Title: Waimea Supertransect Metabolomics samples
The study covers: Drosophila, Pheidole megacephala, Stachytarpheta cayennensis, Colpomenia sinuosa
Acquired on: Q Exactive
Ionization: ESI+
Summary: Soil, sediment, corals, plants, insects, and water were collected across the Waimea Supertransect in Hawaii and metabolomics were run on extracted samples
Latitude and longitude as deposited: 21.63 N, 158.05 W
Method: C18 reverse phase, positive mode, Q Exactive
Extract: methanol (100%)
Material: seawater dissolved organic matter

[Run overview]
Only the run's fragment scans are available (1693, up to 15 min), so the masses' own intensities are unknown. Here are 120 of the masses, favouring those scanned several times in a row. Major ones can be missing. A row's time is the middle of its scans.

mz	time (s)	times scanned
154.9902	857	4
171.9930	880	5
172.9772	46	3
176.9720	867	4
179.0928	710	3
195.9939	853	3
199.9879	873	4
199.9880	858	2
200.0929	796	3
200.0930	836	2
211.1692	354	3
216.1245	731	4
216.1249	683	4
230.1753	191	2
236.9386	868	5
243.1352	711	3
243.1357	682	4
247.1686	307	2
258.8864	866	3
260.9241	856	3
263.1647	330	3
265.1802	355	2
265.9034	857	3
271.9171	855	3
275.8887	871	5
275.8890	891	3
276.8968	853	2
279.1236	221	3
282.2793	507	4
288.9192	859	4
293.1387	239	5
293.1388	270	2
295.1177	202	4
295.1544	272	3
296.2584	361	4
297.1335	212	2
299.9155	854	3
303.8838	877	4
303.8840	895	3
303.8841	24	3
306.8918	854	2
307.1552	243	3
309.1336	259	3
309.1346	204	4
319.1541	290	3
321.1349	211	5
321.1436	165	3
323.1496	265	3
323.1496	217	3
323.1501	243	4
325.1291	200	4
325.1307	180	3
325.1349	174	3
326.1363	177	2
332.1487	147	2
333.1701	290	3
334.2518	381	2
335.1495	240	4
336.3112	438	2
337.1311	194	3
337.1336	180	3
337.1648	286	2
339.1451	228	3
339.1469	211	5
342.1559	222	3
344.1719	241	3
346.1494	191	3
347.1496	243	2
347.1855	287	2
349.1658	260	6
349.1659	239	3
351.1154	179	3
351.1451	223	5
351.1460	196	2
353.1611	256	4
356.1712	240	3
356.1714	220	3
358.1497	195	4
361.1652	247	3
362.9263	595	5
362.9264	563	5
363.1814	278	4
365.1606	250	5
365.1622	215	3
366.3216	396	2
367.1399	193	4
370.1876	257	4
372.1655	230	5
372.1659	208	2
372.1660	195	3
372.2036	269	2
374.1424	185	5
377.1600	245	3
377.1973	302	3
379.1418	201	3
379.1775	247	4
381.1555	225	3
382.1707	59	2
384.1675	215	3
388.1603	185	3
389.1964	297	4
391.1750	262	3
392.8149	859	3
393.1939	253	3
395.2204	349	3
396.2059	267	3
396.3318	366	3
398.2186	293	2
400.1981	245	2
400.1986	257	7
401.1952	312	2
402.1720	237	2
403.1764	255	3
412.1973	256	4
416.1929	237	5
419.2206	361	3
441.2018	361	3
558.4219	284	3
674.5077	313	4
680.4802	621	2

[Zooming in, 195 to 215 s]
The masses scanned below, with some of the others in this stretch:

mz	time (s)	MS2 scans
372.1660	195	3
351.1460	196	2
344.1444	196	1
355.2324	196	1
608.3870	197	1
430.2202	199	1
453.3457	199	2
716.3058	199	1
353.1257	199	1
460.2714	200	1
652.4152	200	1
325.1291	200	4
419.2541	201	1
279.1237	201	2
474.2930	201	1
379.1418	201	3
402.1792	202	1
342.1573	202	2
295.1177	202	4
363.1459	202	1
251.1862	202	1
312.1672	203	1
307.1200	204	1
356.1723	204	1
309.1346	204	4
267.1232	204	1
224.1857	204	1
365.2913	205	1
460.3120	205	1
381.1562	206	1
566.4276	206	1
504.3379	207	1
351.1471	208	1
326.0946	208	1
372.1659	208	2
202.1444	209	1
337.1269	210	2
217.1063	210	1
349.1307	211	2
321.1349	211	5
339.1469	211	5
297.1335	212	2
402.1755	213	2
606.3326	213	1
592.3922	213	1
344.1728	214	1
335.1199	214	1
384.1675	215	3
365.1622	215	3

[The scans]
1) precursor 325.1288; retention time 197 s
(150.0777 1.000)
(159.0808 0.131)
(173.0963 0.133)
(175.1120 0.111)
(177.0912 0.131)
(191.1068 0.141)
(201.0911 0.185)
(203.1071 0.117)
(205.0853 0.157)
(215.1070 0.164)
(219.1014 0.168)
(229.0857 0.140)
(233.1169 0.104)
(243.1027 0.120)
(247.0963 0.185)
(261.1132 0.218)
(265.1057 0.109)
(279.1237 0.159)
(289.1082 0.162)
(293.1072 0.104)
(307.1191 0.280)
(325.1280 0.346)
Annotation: C16H21O7+; most likely C16H20O7 as [M+H]+. No structure assigned.
Assigned peaks: 325.1280 C16H21O7+ (precursor); 307.1191 C16H19O6+ (loss of H2O); 289.1082 C16H17O5+ (loss of 2 H2O); 279.1237 C15H19O5+ (loss of CH2O2); 261.1132 C15H17O4+ (loss of CH2O2 + H2O); 247.0963 C14H15O4+ (loss of C2H6O3); 243.1027 C15H15O3+; 233.1169 C14H17O3+ (loss of C2H4O4); 229.0857 C14H13O3+; 219.1014 C13H15O3+; 215.1070 C14H15O2+; 203.1071 C13H15O2+; 201.0911 C13H13O2+; 191.1068 C12H15O2+; 177.0912 C11H13O2+; 175.1120 C12H15O+; 173.0963 C12H13O+; 159.0808 C11H11O+

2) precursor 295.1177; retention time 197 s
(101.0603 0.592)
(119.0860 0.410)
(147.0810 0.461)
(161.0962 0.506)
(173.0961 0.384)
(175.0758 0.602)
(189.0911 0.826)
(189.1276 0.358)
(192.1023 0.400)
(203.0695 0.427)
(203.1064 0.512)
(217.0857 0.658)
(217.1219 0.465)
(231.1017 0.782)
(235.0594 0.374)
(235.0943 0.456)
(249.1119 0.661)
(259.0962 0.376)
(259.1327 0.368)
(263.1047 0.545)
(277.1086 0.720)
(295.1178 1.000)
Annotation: The ion is C15H19O6+.
Assigned peaks: 295.1178 C15H19O6+ (precursor); 277.1086 C15H17O5+ (loss of H2O); 259.0962 C15H15O4+ (loss of 2 H2O); 249.1119 C14H17O4+ (loss of CH2O2); 231.1017 C14H15O3+ (loss of CH2O2 + H2O); 217.1219 C14H17O2+ (loss of CH2O4); 217.0857 C13H13O3+ (loss of C2H6O3); 203.1064 C13H15O2+ (loss of C2H4O4); 189.1276 C13H17O+; 189.0911 C12H13O2+; 175.0758 C11H11O2+; 173.0961 C12H13O+; 161.0962 C11H13O+; 147.0810 C10H11O+; 119.0860 C9H11+; 101.0603 C5H9O2+

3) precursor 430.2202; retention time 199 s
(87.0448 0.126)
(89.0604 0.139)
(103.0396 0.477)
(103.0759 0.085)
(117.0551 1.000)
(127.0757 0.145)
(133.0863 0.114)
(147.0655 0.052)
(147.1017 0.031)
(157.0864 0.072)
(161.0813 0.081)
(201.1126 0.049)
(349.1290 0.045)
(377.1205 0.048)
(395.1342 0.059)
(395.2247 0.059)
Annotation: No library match. No formula scored well. Small ions: 117.0551 C5H9O3+, 103.0396 C4H7O3+, 89.0604 C4H9O2+, 87.0448 C4H7O2+.

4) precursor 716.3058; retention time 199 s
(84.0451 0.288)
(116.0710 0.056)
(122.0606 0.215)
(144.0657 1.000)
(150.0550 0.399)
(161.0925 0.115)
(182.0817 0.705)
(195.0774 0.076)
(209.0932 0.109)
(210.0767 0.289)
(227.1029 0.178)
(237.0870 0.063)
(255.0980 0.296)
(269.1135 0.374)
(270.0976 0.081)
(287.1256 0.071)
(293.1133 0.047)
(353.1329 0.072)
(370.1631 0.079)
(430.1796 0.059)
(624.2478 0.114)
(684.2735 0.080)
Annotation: Tentative composition C30H46N5O15+.
Assigned peaks: 684.2735 C29H42N5O14+ (loss of CH4O); 624.2478 C24H40N4O15+•; 430.1796 C13H28N5O11+; 287.1256 C12H19N2O6+; 270.0976 C12H16NO6+; 269.1135 C12H17N2O5+; 255.0980 C11H15N2O5+; 227.1029 C10H15N2O4+; 210.0767 C10H12NO4+; 209.0932 C10H13N2O3+; 195.0774 C9H11N2O3+; 182.0817 C9H12NO3+; 161.0925 C6H13N2O3+; 150.0550 C8H8NO2+; 144.0657 C6H10NO3+; 122.0606 C7H8NO+; 116.0710 C5H10NO2+; 84.0451 C4H6NO+

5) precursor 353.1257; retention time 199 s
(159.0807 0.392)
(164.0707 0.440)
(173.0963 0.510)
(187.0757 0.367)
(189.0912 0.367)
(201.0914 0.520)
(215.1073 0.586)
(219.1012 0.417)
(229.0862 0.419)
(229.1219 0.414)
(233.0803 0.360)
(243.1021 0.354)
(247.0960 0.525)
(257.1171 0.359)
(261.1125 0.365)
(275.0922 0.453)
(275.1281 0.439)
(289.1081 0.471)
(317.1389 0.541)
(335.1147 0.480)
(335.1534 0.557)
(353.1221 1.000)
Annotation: C17H21O8+; most likely C17H20O8 as [M+H]+. No structure assigned.
Assigned peaks: 353.1221 C17H21O8+ (precursor); 335.1147 C17H19O7+ (loss of H2O); 289.1081 C16H17O5+ (loss of CH2O2 + H2O); 275.1281 C16H19O4+ (loss of CH2O4); 275.0922 C15H15O5+ (loss of C2H6O3); 261.1125 C15H17O4+ (loss of C2H4O4); 257.1171 C16H17O3+ (loss of CH4O5); 247.0960 C14H15O4+; 243.1021 C15H15O3+; 233.0803 C13H13O4+; 229.1219 C15H17O2+; 229.0862 C14H13O3+; 219.1012 C13H15O3+; 215.1073 C14H15O2+; 201.0914 C13H13O2+; 189.0912 C12H13O2+; 187.0757 C12H11O2+; 173.0963 C12H13O+; 159.0807 C11H11O+

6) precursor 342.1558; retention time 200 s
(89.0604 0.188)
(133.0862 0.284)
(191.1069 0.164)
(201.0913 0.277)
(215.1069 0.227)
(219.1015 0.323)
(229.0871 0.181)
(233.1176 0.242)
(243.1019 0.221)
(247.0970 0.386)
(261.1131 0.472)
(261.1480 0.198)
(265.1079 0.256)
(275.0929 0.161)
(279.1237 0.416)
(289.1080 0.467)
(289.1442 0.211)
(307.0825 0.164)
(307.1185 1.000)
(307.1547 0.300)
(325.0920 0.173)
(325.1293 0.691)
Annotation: Elutes with scan 1, and together they fit one molecule, C16H20O7, as [M+H]+ there and [M+NH4]+ here. So this ion is probably C16H24NO7+.
Assigned peaks: 325.1293 C16H21O7+ (loss of NH3); 307.1185 C16H19O6+ (loss of H2O + NH3); 289.1080 C16H17O5+ (loss of 2 H2O + NH3); 279.1237 C15H19O5+ (loss of CH5NO2); 275.0929 C15H15O5+; 265.1079 C14H17O5+ (loss of C2H7NO2); 261.1131 C15H17O4+; 247.0970 C14H15O4+; 243.1019 C15H15O3+; 233.1176 C14H17O3+; 229.0871 C14H13O3+; 219.1015 C13H15O3+; 215.1069 C14H15O2+; 201.0913 C13H13O2+; 191.1069 C12H15O2+; 133.0862 C6H13O3+; 89.0604 C4H9O2+

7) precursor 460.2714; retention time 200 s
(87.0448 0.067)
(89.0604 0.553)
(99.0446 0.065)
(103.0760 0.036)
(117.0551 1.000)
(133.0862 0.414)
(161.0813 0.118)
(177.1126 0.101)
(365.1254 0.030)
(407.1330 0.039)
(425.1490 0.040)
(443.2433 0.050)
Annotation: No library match. Formula candidates: C26H38NO6+ 0.37. Small ions: 117.0551 C5H9O3+, 89.0604 C4H9O2+, 87.0448 C4H7O2+. Commonly read as 89.0604 (polyethylene glycol unit), though other structures fit.

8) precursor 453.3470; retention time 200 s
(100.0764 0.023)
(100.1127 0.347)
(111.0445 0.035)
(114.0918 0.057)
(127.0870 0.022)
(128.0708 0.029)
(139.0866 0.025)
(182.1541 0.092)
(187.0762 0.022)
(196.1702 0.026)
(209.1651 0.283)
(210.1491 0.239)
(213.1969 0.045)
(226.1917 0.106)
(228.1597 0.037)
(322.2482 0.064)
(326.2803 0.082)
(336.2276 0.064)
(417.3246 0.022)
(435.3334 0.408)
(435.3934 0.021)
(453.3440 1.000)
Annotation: The ion is C24H45N4O4+. Class: Lactams.
Assigned peaks: 453.3440 C24H45N4O4+ (precursor); 435.3334 C24H43N4O3+ (loss of H2O); 417.3246 C24H41N4O2+ (loss of 2 H2O); 336.2276 C18H30N3O3+; 326.2803 C18H36N3O2+; 322.2482 C18H32N3O2+; 228.1597 C12H22NO3+; 226.1917 C12H24N3O+; 213.1969 C12H25N2O+; 210.1491 C12H20NO2+; 209.1651 C12H21N2O+; 196.1702 C12H22NO+; 187.0762 C12H11O2+; 182.1541 C11H20NO+; 139.0866 C7H11N2O+; 128.0708 C6H10NO2+; 127.0870 C6H11N2O+; 114.0918 C6H12NO+; 111.0445 C6H7O2+; 100.1127 C6H14N+; 100.0764 C5H10NO+

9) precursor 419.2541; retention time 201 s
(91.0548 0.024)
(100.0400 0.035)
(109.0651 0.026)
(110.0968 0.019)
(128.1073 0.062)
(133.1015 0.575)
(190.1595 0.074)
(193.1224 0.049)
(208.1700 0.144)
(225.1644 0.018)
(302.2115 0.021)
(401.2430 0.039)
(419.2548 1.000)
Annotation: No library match. Formula candidates: C23H35N2O5+ 0.59. If right, neutral C23H34N2O5, [M+H]+. Assuming C23H35N2O5+: fragments: 401.2430 C23H33N2O4+, 208.1700 C13H22NO+, 193.1224 C12H17O2+, 190.1595 C13H20N+, 133.1015 C10H13+, 128.1073 C7H14NO+, 109.0651 C7H9O+, 100.0400 C4H6NO2+, 91.0548 C7H7+.

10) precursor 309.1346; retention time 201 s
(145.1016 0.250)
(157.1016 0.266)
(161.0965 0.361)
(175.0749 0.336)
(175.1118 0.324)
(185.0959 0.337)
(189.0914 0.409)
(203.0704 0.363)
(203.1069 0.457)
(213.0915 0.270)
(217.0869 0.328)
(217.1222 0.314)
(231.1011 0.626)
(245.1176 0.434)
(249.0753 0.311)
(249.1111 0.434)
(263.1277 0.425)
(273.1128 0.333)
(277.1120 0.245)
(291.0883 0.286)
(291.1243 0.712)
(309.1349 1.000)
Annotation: The ion is C16H21O6+.
Assigned peaks: 309.1349 C16H21O6+ (precursor); 291.1243 C16H19O5+ (loss of H2O); 273.1128 C16H17O4+ (loss of 2 H2O); 263.1277 C15H19O4+ (loss of CH2O2); 249.0753 C13H13O5+ (loss of C3H8O); 245.1176 C15H17O3+ (loss of CH2O2 + H2O); 231.1011 C14H15O3+ (loss of C2H6O3); 217.1222 C14H17O2+ (loss of C2H4O4); 217.0869 C13H13O3+ (loss of C3H8O3); 213.0915 C14H13O2+; 203.1069 C13H15O2+; 203.0704 C12H11O3+; 189.0914 C12H13O2+; 185.0959 C13H13O+; 175.1118 C12H15O+; 161.0965 C11H13O+; 157.1016 C12H13+; 145.1016 C11H13+

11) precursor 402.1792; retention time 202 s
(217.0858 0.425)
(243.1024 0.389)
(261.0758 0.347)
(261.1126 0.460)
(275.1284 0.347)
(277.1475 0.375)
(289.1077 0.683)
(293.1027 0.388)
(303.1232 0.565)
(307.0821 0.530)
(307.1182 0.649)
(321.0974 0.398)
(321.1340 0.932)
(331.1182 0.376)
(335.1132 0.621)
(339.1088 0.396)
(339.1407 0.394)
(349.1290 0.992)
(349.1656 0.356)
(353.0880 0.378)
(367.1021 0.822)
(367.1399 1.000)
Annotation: C18H28NO9+; most likely C18H24O9 as [M+NH4]+. No structure assigned.
Assigned peaks: 367.1399 C18H23O8+ (loss of H2O + NH3); 349.1290 C18H21O7+ (loss of 2 H2O + NH3); 339.1088 C16H19O8+; 335.1132 C17H19O7+; 331.1182 C18H19O6+; 321.1340 C17H21O6+; 321.0974 C16H17O7+; 307.1182 C16H19O6+; 307.0821 C15H15O7+; 303.1232 C17H19O5+; 293.1027 C15H17O6+; 289.1077 C16H17O5+; 275.1284 C16H19O4+; 261.1126 C15H17O4+; 243.1024 C15H15O3+; 217.0858 C13H13O3+

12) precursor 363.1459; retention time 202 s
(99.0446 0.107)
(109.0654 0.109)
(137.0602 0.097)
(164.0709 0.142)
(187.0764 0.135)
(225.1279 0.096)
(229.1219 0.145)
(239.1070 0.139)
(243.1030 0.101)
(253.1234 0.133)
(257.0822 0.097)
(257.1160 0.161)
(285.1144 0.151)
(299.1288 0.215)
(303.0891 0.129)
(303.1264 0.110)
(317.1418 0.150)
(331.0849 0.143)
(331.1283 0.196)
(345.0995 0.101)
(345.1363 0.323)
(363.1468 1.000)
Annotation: C19H23O7+; most likely C19H22O7 as [M+H]+. No structure assigned. This scan alone may not settle the call.
Chance of each structure for C19H22O7 [M+H]+: 18% Nagilactone C, CC(C)c1oc(=O)cc2c1C(O)C1OC(=O)C3(C)C(O)C4OC4C2(C)C13; 3% CC(CO)C1OC(=O)C=C2C3(C)CC4OC4C4(C)C(=O)OC(C34)C3OC213; 79% something else
Assigned peaks: 363.1468 C19H23O7+ (precursor); 345.1363 C19H21O6+ (loss of H2O); 317.1418 C18H21O5+ (loss of CH2O2); 303.0891 C16H15O6+ (loss of C3H8O); 299.1288 C18H19O4+ (loss of CH2O2 + H2O); 285.1144 C17H17O4+ (loss of C2H6O3); 257.0822 C15H13O4+; 253.1234 C17H17O2+; 243.1030 C15H15O3+; 239.1070 C16H15O2+; 229.1219 C15H17O2+; 225.1279 C16H17O+; 187.0764 C12H11O2+; 137.0602 C8H9O2+; 109.0654 C7H9O+; 99.0446 C5H7O2+

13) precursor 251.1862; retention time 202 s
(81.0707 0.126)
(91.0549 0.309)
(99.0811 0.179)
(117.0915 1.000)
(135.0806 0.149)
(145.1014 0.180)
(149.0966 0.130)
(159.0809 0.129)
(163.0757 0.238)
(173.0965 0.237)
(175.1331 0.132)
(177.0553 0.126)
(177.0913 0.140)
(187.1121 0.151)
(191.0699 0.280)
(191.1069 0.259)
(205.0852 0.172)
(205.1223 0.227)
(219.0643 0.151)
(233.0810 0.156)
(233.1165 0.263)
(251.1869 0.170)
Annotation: C12H27O5+; most likely C12H26O5 as [M+H]+. No structure assigned. Much of the strong signal is not assigned to this ion.

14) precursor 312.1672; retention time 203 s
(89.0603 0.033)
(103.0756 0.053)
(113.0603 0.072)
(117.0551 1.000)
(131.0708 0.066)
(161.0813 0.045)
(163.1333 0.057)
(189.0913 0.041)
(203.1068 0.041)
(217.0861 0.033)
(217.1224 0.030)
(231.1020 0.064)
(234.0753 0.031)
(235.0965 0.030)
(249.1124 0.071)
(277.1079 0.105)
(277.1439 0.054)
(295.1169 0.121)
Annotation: C12H26NO8+; most likely C12H22O8 as [M+NH4]+. No structure assigned.
Chance of each structure for C12H22O8 [M+NH4]+: 16% COC(=O)COCCOCCOCCOCC(=O)OC; 6% O=C(O)CCOCCOCCOCCOCCC(=O)O; 78% something else
Assigned peaks: 163.1333 C8H19O3+; 161.0813 C7H13O4+; 131.0708 C6H11O3+; 117.0551 C5H9O3+; 113.0603 C6H9O2+; 103.0756 C5H11O2+

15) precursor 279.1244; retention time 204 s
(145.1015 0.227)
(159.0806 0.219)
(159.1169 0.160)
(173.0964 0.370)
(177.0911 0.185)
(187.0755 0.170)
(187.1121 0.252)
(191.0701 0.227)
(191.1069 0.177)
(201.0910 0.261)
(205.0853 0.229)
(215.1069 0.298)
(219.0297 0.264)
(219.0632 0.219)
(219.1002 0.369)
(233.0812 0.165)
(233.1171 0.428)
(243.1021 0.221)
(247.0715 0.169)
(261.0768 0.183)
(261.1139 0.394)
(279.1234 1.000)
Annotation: The ion is C15H19O5+.
Assigned peaks: 279.1234 C15H19O5+ (precursor); 261.1139 C15H17O4+ (loss of H2O); 243.1021 C15H15O3+ (loss of 2 H2O); 233.1171 C14H17O3+ (loss of CH2O2); 233.0812 C13H13O4+ (loss of C2H6O); 215.1069 C14H15O2+ (loss of CH2O2 + H2O); 201.0910 C13H13O2+ (loss of C2H6O3); 191.1069 C12H15O2+ (loss of C3H4O3); 191.0701 C11H11O3+ (loss of C4H8O2); 187.1121 C13H15O+ (loss of C2H4O4); 187.0755 C12H11O2+ (loss of C3H8O3); 177.0911 C11H13O2+; 173.0964 C12H13O+; 159.1169 C12H15+; 159.0806 C11H11O+; 145.1015 C11H13+

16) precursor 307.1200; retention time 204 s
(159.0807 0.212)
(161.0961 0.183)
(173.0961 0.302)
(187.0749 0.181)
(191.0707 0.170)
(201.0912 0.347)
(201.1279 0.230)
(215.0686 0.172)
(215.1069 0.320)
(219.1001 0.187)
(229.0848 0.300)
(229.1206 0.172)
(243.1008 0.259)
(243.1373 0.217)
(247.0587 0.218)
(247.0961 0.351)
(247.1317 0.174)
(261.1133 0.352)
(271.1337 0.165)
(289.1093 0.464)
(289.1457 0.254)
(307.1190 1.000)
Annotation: Appears at about the same time as scan 1, and together they fit one molecule, C16H20O7, as [M+H]+ there and [M+H-H2O]+ here. That would make the ion C16H19O6+.
Assigned peaks: 307.1190 C16H19O6+ (precursor); 289.1093 C16H17O5+ (loss of H2O); 261.1133 C15H17O4+ (loss of CH2O2); 247.0961 C14H15O4+ (loss of C2H4O2); 215.1069 C14H15O2+ (loss of C2H4O4); 201.1279 C14H17O+; 201.0912 C13H13O2+; 191.0707 C11H11O3+; 173.0961 C12H13O+; 161.0961 C11H13O+; 159.0807 C11H11O+

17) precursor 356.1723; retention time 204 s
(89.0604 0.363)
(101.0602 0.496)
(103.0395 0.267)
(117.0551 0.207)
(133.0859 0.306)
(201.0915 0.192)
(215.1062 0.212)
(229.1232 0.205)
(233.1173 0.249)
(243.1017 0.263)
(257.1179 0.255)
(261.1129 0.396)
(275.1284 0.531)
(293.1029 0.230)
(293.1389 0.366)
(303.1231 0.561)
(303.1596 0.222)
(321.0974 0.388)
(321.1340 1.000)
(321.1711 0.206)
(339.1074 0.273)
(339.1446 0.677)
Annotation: C17H26NO7+; most likely C17H22O7 as [M+NH4]+. No structure assigned.
Assigned peaks: 339.1446 C17H23O7+ (loss of NH3); 321.1340 C17H21O6+ (loss of H2O + NH3); 303.1231 C17H19O5+ (loss of 2 H2O + NH3); 293.1389 C16H21O5+ (loss of CH5NO2); 293.1029 C15H17O6+; 275.1284 C16H19O4+; 261.1129 C15H17O4+; 257.1179 C16H17O3+; 243.1017 C15H15O3+; 233.1173 C14H17O3+; 229.1232 C15H17O2+; 215.1062 C14H15O2+; 133.0859 C6H13O3+; 117.0551 C5H9O3+; 103.0395 C4H7O3+; 101.0602 C5H9O2+; 89.0604 C4H9O2+

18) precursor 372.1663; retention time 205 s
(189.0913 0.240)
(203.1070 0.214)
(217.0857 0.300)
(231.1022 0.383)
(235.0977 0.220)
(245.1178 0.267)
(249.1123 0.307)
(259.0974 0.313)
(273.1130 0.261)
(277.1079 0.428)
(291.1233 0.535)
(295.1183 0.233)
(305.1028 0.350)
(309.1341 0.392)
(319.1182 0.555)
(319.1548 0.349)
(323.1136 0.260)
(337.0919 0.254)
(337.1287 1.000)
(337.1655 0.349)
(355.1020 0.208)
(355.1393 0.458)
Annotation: C17H26NO8+; most likely C17H22O8 as [M+NH4]+. No structure assigned.
Assigned peaks: 355.1393 C17H23O8+ (loss of NH3); 337.1287 C17H21O7+ (loss of H2O + NH3); 323.1136 C16H19O7+; 319.1182 C17H19O6+ (loss of 2 H2O + NH3); 309.1341 C16H21O6+ (loss of CH5NO2); 305.1028 C16H17O6+; 295.1183 C15H19O6+ (loss of C2H7NO2); 291.1233 C16H19O5+; 277.1079 C15H17O5+; 273.1130 C16H17O4+; 259.0974 C15H15O4+; 249.1123 C14H17O4+; 245.1178 C15H17O3+; 235.0977 C13H15O4+; 231.1022 C14H15O3+; 203.1070 C13H15O2+; 189.0913 C12H13O2+

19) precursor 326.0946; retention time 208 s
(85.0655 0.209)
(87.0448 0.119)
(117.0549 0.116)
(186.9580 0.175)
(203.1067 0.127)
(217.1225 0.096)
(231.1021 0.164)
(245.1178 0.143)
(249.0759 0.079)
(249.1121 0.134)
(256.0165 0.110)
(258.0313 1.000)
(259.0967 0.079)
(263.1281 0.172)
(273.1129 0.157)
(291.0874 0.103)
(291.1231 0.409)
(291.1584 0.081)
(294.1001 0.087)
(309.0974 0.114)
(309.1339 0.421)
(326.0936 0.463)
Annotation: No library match. No formula scored well. Precursor loses C5H8 to 258.0313. Small ions: 117.0549 C5H9O3+, 87.0448 C4H7O2+, 85.0655 C5H9O+.

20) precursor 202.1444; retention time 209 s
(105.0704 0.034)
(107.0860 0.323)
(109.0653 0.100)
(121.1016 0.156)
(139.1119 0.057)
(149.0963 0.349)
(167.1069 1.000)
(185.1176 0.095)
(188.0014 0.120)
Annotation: C10H20NO3+; most likely C10H16O3 as [M+NH4]+. No structure assigned. Class: Lactones.
Chance of each structure for C10H16O3 [M+NH4]+: 17% CC(=O)CCCCC1CCC(=O)O1 (in silico); 3% CC(=O)CCC1CC(=O)OC1(C)C; 3% 6,6-dimethyl-5-(2-oxopropyl)oxan-2-one, CC(=O)CC1CCC(=O)OC1(C)C; 77% something else
Assigned peaks: 185.1176 C10H17O3+ (loss of NH3); 167.1069 C10H15O2+ (loss of H2O + NH3); 149.0963 C10H13O+ (loss of 2 H2O + NH3); 139.1119 C9H15O+ (loss of CH5NO2); 121.1016 C9H13+; 109.0653 C7H9O+; 107.0860 C8H11+

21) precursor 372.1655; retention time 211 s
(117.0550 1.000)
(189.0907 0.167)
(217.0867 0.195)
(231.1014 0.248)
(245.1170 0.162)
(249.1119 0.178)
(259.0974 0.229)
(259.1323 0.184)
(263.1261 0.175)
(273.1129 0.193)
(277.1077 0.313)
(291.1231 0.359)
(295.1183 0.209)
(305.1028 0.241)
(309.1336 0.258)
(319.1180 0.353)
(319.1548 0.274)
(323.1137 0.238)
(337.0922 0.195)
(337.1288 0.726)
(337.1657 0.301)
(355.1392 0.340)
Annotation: C17H26NO8+; most likely C17H22O8 as [M+NH4]+. No structure assigned.
Assigned peaks: 355.1392 C17H23O8+ (loss of NH3); 337.1288 C17H21O7+ (loss of H2O + NH3); 323.1137 C16H19O7+; 319.1180 C17H19O6+ (loss of 2 H2O + NH3); 309.1336 C16H21O6+ (loss of CH5NO2); 305.1028 C16H17O6+; 295.1183 C15H19O6+ (loss of C2H7NO2); 291.1231 C16H19O5+; 277.1077 C15H17O5+; 273.1129 C16H17O4+; 259.1323 C16H19O3+; 259.0974 C15H15O4+; 249.1119 C14H17O4+; 245.1170 C15H17O3+; 231.1014 C14H15O3+; 189.0907 C12H13O2+; 117.0550 C5H9O3+

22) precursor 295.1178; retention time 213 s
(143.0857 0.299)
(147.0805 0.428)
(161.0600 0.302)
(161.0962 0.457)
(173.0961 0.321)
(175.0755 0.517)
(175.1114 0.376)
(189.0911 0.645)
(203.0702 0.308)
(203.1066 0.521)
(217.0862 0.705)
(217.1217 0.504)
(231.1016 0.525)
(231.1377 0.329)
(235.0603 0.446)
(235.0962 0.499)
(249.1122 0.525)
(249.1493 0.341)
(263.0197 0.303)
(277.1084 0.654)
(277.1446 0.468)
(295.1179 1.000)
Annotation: The ion is C15H19O6+.
Assigned peaks: 295.1179 C15H19O6+ (precursor); 277.1084 C15H17O5+ (loss of H2O); 249.1122 C14H17O4+ (loss of CH2O2); 235.0962 C13H15O4+ (loss of C2H4O2); 235.0603 C12H11O5+ (loss of C3H8O); 231.1016 C14H15O3+ (loss of CH2O2 + H2O); 217.0862 C13H13O3+ (loss of C2H6O3); 203.1066 C13H15O2+ (loss of C2H4O4); 203.0702 C12H11O3+ (loss of C3H8O3); 189.0911 C12H13O2+; 175.1114 C12H15O+; 175.0755 C11H11O2+; 173.0961 C12H13O+; 161.0962 C11H13O+; 161.0600 C10H9O2+; 147.0805 C10H11O+; 143.0857 C11H11+

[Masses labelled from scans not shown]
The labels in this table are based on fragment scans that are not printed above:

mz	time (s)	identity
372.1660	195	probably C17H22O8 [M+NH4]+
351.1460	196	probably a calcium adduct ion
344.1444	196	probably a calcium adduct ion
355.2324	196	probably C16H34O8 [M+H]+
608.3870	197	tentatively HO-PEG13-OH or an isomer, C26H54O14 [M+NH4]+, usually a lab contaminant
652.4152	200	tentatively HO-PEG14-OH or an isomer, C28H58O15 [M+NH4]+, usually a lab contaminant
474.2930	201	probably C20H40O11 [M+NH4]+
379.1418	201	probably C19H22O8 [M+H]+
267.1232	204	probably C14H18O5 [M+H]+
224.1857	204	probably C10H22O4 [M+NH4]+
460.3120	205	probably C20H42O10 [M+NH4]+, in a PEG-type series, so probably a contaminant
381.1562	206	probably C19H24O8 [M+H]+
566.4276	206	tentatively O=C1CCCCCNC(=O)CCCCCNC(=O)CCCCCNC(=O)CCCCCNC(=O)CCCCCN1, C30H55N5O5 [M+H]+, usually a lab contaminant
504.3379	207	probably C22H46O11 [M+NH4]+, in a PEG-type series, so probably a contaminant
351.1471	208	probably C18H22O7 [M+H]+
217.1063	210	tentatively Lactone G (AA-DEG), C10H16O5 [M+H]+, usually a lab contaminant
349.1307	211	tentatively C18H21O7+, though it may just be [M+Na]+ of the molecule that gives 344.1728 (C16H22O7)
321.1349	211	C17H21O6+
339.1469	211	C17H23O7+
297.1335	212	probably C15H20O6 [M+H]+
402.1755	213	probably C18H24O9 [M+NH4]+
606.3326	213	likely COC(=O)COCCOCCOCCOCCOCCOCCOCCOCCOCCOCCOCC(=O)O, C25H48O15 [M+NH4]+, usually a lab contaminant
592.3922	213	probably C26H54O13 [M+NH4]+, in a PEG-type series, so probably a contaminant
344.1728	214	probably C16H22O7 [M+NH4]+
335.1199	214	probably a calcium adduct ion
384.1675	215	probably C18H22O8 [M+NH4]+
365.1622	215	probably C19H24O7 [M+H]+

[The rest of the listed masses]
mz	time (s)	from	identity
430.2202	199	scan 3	unassigned
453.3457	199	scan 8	C24H45N4O4+
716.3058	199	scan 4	tentatively C30H46N5O15+
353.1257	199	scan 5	probably C17H20O8 [M+H]+
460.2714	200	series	likely an ethoxylated polymer, in a series with steps of C2H4O
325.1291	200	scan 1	probably C16H20O7 [M+H]+
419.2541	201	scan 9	unassigned
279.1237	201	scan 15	C15H19O5+
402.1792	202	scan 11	probably C18H24O9 [M+NH4]+
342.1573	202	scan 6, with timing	probably [M+NH4]+ of the molecule that gives 325.1291 (C16H20O7)
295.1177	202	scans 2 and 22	C15H19O6+
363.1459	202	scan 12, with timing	probably [M+H-H2O]+ of the molecule that gives 381.1562 (C19H24O8)
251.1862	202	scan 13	probably C12H26O5 [M+H]+ (the spectrum may be mixed)
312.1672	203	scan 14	probably C12H22O8 [M+NH4]+
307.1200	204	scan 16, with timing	probably [M+H-H2O]+ of the molecule that gives 325.1291 (C16H20O7)
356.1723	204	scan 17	probably C17H22O7 [M+NH4]+
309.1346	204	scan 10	C16H21O6+
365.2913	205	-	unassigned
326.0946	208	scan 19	unassigned
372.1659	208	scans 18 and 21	probably C17H22O8 [M+NH4]+
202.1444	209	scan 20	probably C10H16O3 [M+NH4]+
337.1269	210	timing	probably [M+H-H2O]+ of the molecule that gives 372.1659 (C17H22O8)

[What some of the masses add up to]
- At 200 s, 3 masses probably come from one molecule, C16H20O7: 325.1291 [M+H]+, 342.1573 [M+NH4]+ and 307.1200 [M+H-H2O]+.
- At 206 s, 2 masses probably come from one molecule, C19H24O8: 381.1562 [M+H]+ and 363.1459 [M+H-H2O]+.
- At 208 s, 2 masses probably come from one molecule, C17H22O8: 372.1659 [M+NH4]+ and 337.1269 [M+H-H2O]+.